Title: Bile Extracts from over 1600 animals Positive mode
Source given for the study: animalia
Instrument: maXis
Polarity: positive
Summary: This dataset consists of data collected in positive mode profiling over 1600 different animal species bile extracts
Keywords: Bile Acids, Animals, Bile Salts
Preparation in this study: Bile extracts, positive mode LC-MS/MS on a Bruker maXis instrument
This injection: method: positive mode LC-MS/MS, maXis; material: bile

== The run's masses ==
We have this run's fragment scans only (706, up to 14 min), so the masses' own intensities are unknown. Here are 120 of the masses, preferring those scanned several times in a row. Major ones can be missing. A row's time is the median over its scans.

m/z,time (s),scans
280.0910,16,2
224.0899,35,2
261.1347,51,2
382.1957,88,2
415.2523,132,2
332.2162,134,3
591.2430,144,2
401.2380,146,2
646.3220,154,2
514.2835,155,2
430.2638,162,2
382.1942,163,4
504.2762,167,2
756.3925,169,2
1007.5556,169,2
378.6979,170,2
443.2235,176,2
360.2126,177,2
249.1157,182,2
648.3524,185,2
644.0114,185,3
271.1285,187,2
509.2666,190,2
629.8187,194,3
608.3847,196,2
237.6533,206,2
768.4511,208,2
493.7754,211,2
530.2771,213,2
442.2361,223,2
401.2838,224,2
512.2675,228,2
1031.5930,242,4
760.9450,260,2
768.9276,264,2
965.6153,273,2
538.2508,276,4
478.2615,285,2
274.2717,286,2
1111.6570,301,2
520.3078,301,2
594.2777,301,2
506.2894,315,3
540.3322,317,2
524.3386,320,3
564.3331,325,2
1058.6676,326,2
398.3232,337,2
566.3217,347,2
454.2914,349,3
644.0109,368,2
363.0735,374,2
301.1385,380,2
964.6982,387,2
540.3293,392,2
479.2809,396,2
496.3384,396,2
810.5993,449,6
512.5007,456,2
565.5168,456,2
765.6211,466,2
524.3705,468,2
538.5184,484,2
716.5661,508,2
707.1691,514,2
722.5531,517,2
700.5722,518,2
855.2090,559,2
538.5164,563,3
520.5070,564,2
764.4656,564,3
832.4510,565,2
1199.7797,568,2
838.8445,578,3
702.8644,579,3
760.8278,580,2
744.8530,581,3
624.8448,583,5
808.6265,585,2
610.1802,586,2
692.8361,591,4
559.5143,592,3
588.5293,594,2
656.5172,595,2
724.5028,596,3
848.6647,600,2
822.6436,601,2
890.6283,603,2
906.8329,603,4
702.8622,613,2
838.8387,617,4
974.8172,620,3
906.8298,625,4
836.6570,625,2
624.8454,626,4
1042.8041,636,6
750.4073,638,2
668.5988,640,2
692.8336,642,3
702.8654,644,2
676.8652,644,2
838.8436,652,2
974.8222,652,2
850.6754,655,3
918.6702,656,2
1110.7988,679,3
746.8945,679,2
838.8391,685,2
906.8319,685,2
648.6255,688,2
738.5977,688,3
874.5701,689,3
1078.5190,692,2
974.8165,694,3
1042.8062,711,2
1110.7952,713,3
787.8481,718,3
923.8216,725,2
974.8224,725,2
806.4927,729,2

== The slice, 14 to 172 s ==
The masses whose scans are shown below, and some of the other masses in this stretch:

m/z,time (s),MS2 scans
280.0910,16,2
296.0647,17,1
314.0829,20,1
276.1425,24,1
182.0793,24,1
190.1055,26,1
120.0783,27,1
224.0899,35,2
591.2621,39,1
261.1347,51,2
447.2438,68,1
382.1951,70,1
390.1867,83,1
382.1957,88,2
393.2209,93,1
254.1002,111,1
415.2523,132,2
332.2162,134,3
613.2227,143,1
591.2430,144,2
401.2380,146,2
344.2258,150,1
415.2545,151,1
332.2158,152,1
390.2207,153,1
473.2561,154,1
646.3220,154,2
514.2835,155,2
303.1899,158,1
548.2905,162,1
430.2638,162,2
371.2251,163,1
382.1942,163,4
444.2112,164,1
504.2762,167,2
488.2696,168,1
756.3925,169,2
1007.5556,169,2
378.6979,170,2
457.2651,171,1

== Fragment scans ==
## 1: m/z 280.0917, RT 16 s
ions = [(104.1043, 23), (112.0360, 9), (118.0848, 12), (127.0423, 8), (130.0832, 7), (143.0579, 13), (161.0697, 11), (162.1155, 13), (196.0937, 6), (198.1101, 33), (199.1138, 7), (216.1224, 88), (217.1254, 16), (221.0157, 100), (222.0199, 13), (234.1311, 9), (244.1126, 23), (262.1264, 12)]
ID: The ion is C8H20NNaO6P+. This scan alone may not settle the call.

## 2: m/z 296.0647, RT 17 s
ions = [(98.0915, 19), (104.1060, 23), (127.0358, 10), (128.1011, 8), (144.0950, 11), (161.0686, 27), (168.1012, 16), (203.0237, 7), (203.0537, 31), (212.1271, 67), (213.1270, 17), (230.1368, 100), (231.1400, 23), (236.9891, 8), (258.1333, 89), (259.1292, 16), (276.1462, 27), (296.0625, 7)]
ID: Best ion formula, uncertain: C8H20KNO6P+. This scan alone may not settle the call. Some main peaks are unassigned, so the spectrum may be mixed.

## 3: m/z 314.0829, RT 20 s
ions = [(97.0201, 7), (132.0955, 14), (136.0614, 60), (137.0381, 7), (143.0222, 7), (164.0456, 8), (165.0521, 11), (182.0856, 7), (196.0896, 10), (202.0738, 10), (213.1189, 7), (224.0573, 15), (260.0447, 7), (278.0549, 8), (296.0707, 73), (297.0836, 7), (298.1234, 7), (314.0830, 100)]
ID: The ion is C11H17NNaO8+. This scan alone may not settle the call.

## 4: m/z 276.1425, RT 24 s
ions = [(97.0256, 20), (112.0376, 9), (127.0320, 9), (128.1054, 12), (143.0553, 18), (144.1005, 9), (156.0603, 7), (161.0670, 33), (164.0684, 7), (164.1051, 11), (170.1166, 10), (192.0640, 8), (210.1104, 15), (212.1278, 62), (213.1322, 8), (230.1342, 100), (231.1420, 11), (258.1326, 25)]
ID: Best ion formula, uncertain: C12H22NO6+. This scan alone may not settle the call.
Fragment ions: 258.1326 = C12H20NO5+ (H2O lost) | 212.1278 = C11H18NO3+ (CH2O2 + H2O lost) | 210.1104 = C11H16NO3+ | 192.0640 = C10H10NO3+ | 170.1166 = C9H16NO2+ | 164.1051 = C10H14NO+ | 144.1005 = C7H14NO2+ | 128.1054 = C7H14NO+ | 112.0376 = C5H6NO2+

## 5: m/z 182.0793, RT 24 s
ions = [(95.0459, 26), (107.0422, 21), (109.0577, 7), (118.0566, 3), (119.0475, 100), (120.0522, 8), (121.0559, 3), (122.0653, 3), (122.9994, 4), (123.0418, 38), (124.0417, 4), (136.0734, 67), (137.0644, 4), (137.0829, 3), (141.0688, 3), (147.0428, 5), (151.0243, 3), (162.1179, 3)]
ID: Best ion formula, uncertain: C9H12NO3+. This scan alone may not settle the call.

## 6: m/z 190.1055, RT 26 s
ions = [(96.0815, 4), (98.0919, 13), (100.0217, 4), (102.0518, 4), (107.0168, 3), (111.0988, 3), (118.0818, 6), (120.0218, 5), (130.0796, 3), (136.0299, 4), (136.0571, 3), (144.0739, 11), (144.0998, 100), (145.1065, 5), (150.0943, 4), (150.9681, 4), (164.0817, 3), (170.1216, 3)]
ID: The ion is C8H16NO4+. This scan alone may not settle the call.

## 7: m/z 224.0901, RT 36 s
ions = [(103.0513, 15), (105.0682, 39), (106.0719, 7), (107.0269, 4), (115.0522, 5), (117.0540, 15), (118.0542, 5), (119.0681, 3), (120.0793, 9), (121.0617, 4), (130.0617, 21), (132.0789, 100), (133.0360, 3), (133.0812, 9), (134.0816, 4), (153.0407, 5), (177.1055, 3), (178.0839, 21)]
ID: C11H14NO4+; most likely C11H13NO4 as [M+H]+. No structure assigned. This scan alone may not settle the call.
Fragment ions: 178.0839 = C10H12NO2+ (CH2O2 lost) | 132.0789 = C9H10N+ (C2H4O4 lost) | 120.0793 = C8H10N+ | 117.0540 = C5H9O3+ | 105.0682 = C8H9+

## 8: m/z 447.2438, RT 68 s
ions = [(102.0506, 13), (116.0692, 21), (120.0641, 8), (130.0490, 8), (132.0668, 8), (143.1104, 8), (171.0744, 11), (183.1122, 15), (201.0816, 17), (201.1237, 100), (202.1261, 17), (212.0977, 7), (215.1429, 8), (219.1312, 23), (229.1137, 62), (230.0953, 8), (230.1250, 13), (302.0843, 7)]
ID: Small ions: 171.0744 C7H11N2O3+, 130.0490 C5H8NO3+, 120.0641 C4H10NO3+, 116.0692 C5H10NO2+. Candidate ion formulas, none certain: C19H35N4O8+, score 0.08. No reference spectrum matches.

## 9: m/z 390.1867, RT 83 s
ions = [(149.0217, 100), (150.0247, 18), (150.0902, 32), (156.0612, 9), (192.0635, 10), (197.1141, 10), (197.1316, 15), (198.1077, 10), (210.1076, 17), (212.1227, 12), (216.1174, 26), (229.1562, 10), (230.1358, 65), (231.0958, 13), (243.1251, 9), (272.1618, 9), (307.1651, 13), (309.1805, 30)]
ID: Formula: undetermined. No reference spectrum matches.

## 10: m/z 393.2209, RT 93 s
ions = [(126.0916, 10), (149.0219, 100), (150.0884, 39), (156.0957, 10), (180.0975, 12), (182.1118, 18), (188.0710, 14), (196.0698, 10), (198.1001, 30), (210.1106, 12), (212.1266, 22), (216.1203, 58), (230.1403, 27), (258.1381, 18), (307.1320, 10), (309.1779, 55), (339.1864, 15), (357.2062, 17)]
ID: Best ion formula, uncertain: C17H33N2O8+. This scan alone may not settle the call.
Fragment ions: 309.1779 = C16H25N2O4+ | 230.1403 = C14H18N2O+• | 216.1203 = C10H18NO4+ | 212.1266 = C11H18NO3+ | 210.1106 = C11H16NO3+ | 149.0219 = C8H5O3+

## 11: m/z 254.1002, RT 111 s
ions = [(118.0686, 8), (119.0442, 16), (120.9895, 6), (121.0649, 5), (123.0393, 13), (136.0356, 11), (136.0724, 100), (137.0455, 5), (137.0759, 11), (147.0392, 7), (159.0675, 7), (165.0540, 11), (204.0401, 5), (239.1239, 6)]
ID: The ion is C12H16NO5+. Class: Carboxylic acids and derivatives.
Fragment ions: 165.0540 = C9H9O3+ (C3H7NO2 lost) | 121.0649 = C8H9O+

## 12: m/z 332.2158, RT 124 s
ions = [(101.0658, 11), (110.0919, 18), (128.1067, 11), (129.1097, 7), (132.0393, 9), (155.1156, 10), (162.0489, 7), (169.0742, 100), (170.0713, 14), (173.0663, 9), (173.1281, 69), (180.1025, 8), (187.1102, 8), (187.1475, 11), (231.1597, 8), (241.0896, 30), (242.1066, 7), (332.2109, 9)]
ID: Best ion formula, uncertain: C15H30N3O5+. This scan alone may not settle the call.
Ranked candidates for C15H29N3O5 [M+H]+: Ser-Ile-Ile, CCC(C)C(NC(=O)C(NC(=O)C(N)CO)C(C)CC)C(=O)O, p=8% | Thr-Val-Leu, CC(C)CC(NC(=O)C(NC(=O)C(N)C(C)O)C(C)C)C(=O)O, p=8% | Ser-Leu-Leu, CC(C)CC(NC(=O)C(CC(C)C)NC(=O)C(N)CO)C(=O)O, p=5% | Ser-Ile-Leu, CCC(C)C(NC(=O)C(N)CO)C(=O)NC(CC(C)C)C(=O)O, p=3% | Ser-Leu-Ile, CCC(C)C(NC(=O)C(CC(C)C)NC(=O)C(N)CO)C(=O)O, p=3% | other, p=73%
Fragment ions: 187.1475 = C14H19+ | 187.1102 = C13H15O+ | 173.1281 = C8H17N2O2+ | 170.0713 = C12H10O+• | 169.0742 = C11H9N2+ | 162.0489 = C4H8N3O4+ | 132.0393 = C3H6N3O3+ | 128.1067 = C7H14NO+

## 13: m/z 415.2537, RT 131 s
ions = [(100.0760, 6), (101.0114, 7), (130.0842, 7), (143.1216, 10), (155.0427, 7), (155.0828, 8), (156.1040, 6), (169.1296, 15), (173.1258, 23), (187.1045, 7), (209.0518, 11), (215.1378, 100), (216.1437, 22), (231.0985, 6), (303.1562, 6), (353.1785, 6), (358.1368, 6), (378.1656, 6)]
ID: Best ion formula, uncertain: C19H35N4O6+.
Fragment ions: 353.1785 = C16H25N4O5+ | 215.1378 = C10H19N2O3+ | 100.0760 = C5H10NO+

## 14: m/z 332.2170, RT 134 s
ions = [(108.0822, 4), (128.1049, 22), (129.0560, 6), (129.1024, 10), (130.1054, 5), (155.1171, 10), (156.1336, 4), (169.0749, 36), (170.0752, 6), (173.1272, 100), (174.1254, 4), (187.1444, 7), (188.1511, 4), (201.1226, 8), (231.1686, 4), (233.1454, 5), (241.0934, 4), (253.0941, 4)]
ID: C15H30N3O5+; most likely C15H29N3O5 as [M+H]+. No structure assigned.
Ranked candidates for C15H29N3O5 [M+H]+: Ser-Ile-Ile, CCC(C)C(NC(=O)C(NC(=O)C(N)CO)C(C)CC)C(=O)O, p=16% | Thr-Val-Leu, CC(C)CC(NC(=O)C(NC(=O)C(N)C(C)O)C(C)C)C(=O)O, p=13% | Thr-Val-Ile, CCC(C)C(NC(=O)C(NC(=O)C(N)C(C)O)C(C)C)C(=O)O, p=8% | Ser-Leu-Ile, CCC(C)C(NC(=O)C(CC(C)C)NC(=O)C(N)CO)C(=O)O, p=6% | Ser-Ile-Leu, CCC(C)C(NC(=O)C(N)CO)C(=O)NC(CC(C)C)C(=O)O, p=5% | other, p=52%
Fragment ions: 201.1226 = C9H17N2O3+ | 173.1272 = C8H17N2O2+ | 170.0752 = C3H12N3O5+ | 169.0749 = C11H9N2+ | 155.1171 = C8H15N2O+

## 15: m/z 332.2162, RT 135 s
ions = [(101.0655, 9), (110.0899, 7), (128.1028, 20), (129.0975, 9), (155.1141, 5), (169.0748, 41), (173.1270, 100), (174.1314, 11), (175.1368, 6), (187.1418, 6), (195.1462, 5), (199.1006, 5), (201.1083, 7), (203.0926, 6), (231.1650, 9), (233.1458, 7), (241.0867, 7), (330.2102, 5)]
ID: Best ion formula, uncertain: C15H30N3O5+.
Ranked candidates for C15H29N3O5 [M+H]+: Thr-Val-Ile, CCC(C)C(NC(=O)C(NC(=O)C(N)C(C)O)C(C)C)C(=O)O, p=6% | Thr-Val-Leu, CC(C)CC(NC(=O)C(NC(=O)C(N)C(C)O)C(C)C)C(=O)O, p=6% | Ser-Ile-Ile, CCC(C)C(NC(=O)C(NC(=O)C(N)CO)C(C)CC)C(=O)O, p=5% | other, p=83%
Fragment ions: 187.1418 = C9H19N2O2+ | 173.1270 = C8H17N2O2+ | 169.0748 = C11H9N2+

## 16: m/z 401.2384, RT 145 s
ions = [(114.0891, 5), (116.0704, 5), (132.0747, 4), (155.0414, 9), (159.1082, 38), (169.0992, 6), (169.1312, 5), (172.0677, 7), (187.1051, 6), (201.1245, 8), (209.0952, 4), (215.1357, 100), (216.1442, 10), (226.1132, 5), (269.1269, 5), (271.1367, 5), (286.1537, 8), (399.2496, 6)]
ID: Best ion formula, uncertain: C18H33N4O6+. This scan alone may not settle the call. Some main peaks are unassigned, so the spectrum may be mixed.

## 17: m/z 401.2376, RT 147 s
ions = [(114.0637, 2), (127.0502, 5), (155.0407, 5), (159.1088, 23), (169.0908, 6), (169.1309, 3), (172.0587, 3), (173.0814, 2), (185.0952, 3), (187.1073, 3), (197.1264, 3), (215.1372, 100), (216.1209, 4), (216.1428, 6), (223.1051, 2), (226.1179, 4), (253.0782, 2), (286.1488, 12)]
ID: Best ion formula, uncertain: C18H33N4O6+.
Ranked candidates for C18H32N4O6 [M+H]+: CC(C)C(NC(=O)C1CCCN1C(=O)C(NC(=O)C(N)CO)C(C)C)C(=O)O (in silico), p=6% | CC(C)C(NC(=O)C1CCCN1C(=O)C(N)CCCCNCC(=O)O)C(=O)O (in silico), p=5% | other, p=89%
Fragment ions: 286.1488 = C13H22N2O5+• | 226.1179 = C10H16N3O3+ | 216.1209 = C10H18NO4+ | 215.1372 = C10H19N2O3+ | 127.0502 = C5H7N2O2+

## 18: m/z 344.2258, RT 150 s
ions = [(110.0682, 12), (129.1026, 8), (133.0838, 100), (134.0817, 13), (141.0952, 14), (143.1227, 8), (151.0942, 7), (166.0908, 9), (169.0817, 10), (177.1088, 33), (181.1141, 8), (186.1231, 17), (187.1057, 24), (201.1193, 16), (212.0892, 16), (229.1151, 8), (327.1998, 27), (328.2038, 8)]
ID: Best ion formula, uncertain: C14H34NO8+. Some main peaks are unassigned, so the spectrum may be mixed.

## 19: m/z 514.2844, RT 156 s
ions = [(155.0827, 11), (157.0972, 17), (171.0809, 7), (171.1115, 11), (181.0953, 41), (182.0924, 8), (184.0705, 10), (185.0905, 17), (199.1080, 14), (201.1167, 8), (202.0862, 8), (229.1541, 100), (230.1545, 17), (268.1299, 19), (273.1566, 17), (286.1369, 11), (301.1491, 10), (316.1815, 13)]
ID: Best ion formula, uncertain: C23H40N5O8+. The call may need more than this one scan.
Fragment ions: 316.1815 = C9H26N5O7+ | 301.1491 = C12H21N4O5+ | 286.1369 = C12H20N3O5+ | 229.1541 = C11H21N2O3+ | 199.1080 = C12H13N3+• | 185.0905 = C8H13N2O3+ | 184.0705 = C7H10N3O3+ | 181.0953 = C9H13N2O2+ | 171.1115 = C8H15N2O2+

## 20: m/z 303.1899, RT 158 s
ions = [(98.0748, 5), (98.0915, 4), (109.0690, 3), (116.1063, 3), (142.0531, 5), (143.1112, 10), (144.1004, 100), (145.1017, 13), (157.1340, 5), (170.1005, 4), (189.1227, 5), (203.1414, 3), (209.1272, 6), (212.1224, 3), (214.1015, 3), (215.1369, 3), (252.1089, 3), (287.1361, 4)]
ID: C14H27N2O5+; most likely C14H26N2O5 as [M+H]+. No structure assigned. Class: Carboxylic acids and derivatives.
Fragment ions: 209.1272 = C11H17N2O2+ | 189.1227 = C8H17N2O3+ | 144.1004 = C7H14NO2+

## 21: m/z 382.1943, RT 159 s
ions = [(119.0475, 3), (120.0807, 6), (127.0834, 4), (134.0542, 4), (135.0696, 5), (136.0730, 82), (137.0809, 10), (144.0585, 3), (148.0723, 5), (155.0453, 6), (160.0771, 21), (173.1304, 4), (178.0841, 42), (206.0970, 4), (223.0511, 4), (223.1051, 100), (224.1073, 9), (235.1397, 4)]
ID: C18H28N3O6+; most likely C18H27N3O6 as [M+H]+. No structure assigned.
Ranked candidates for C18H27N3O6 [M+H]+: Ser-Tyr-Leu, CC(C)CC(NC(=O)C(Cc1ccc(O)cc1)NC(=O)C(N)CO)C(=O)O, p=8% | Ser-Tyr-Ile, CCC(C)C(NC(=O)C(Cc1ccc(O)cc1)NC(=O)C(N)CO)C(=O)O, p=7% | Tyr-Ser-Leu, CC(C)CC(NC(=O)C(CO)NC(=O)C(N)Cc1ccc(O)cc1)C(=O)O, p=3% | other, p=82%
Fragment ions: 223.1051 = C11H15N2O3+ | 178.0841 = C10H12NO2+ | 173.1304 = C13H17+ | 137.0809 = C5H13O4+ | 120.0807 = C8H10N+

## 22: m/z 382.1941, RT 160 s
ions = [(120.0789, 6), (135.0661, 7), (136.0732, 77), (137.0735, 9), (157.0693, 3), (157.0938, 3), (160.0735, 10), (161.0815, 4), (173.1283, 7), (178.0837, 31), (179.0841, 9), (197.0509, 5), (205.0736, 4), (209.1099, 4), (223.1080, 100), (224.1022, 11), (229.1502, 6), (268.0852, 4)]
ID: Best ion formula, uncertain: C16H29N3NaO6+. Another ion of the same compound would help confirm this.
Fragment ions: 229.1502 = C9H22N2NaO3+ | 197.0509 = C6H10N2NaO4+ | 136.0732 = C6H11NNaO+

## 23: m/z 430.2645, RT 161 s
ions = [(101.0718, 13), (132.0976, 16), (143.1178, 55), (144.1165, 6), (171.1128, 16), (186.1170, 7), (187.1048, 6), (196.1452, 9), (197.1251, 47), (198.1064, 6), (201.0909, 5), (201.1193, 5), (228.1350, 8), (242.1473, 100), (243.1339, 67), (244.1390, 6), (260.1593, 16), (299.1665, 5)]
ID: Best ion formula, uncertain: C19H36N5O6+.
Fragment ions: 260.1593 = C11H22N3O4+ | 242.1473 = C11H20N3O3+ | 198.1064 = C5H16N3O5+ | 197.1251 = C8H15N5O+• | 143.1178 = C7H15N2O+

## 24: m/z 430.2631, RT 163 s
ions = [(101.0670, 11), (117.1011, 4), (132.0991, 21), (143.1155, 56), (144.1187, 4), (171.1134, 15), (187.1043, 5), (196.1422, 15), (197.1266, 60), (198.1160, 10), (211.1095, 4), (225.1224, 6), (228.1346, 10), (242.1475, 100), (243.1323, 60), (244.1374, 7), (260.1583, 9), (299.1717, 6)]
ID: Best ion formula, uncertain: C19H36N5O6+.
Fragment ions: 260.1583 = C11H22N3O4+ | 243.1323 = C11H19N2O4+ | 242.1475 = C11H20N3O3+ | 225.1224 = C11H17N2O3+ | 211.1095 = C15H15O+ | 197.1266 = C10H17N2O2+ | 196.1422 = C10H18N3O+ | 117.1011 = C5H13N2O+

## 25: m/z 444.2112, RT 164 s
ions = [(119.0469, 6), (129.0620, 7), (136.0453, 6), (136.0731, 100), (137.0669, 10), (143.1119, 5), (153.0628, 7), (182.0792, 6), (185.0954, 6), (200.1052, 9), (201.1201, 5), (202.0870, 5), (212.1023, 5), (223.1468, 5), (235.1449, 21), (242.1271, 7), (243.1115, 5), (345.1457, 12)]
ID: Best ion formula, uncertain: C23H30N3O6+.

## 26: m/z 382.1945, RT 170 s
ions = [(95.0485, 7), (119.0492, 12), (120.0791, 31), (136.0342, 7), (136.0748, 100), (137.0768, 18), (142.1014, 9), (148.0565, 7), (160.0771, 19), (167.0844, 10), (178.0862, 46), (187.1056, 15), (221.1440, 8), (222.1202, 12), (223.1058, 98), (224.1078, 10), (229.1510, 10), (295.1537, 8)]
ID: [M+H]+ of C18H27N3O6; a weak lead is Ser-Tyr-Leu, CC(C)CC(NC(=O)C(Cc1ccc(O)cc1)NC(=O)C(N)CO)C(=O)O or something close to it.
Fragment ions: 295.1537 = C16H23O5+ (C2H5N3O lost) | 223.1058 = C11H15N2O3+ | 187.1056 = C8H15N2O3+ | 167.0844 = C13H11+ | 136.0748 = C8H10NO+ | 120.0791 = C8H10N+ | 119.0492 = C8H7O+ | 95.0485 = C6H7O+

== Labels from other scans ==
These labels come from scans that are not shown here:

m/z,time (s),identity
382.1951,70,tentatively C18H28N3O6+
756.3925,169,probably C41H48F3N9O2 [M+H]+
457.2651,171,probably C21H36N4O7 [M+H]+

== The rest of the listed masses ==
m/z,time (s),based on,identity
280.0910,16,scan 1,probably C8H20NNaO6P+
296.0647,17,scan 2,tentatively C8H20KNO6P+ (the spectrum may be mixed)
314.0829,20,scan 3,probably C11H17NNaO8+
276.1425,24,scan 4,tentatively C12H22NO6+
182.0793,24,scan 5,tentatively C9H12NO3+
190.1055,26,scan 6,probably C8H16NO4+
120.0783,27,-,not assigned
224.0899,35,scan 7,probably C11H13NO4 [M+H]+
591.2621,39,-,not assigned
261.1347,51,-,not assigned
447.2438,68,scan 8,not assigned
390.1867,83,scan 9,not assigned
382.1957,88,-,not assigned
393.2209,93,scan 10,tentatively C17H33N2O8+
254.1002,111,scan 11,C12H16NO5+
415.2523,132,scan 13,tentatively C19H35N4O6+
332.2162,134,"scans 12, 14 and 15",probably C15H29N3O5 [M+H]+
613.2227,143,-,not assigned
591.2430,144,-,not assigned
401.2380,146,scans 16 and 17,tentatively C18H33N4O6+ (the spectrum may be mixed)
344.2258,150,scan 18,tentatively C14H34NO8+ (the spectrum may be mixed)
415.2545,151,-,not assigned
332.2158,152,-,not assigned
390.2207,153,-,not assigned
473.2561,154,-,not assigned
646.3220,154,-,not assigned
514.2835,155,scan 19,tentatively C23H40N5O8+
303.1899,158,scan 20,probably C14H26N2O5 [M+H]+
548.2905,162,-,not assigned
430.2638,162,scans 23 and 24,tentatively C19H36N5O6+
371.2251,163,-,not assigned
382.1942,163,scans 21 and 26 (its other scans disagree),"tentatively Ser-Tyr-Leu or an isomer, C18H27N3O6 [M+H]+"
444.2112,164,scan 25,tentatively C23H30N3O6+
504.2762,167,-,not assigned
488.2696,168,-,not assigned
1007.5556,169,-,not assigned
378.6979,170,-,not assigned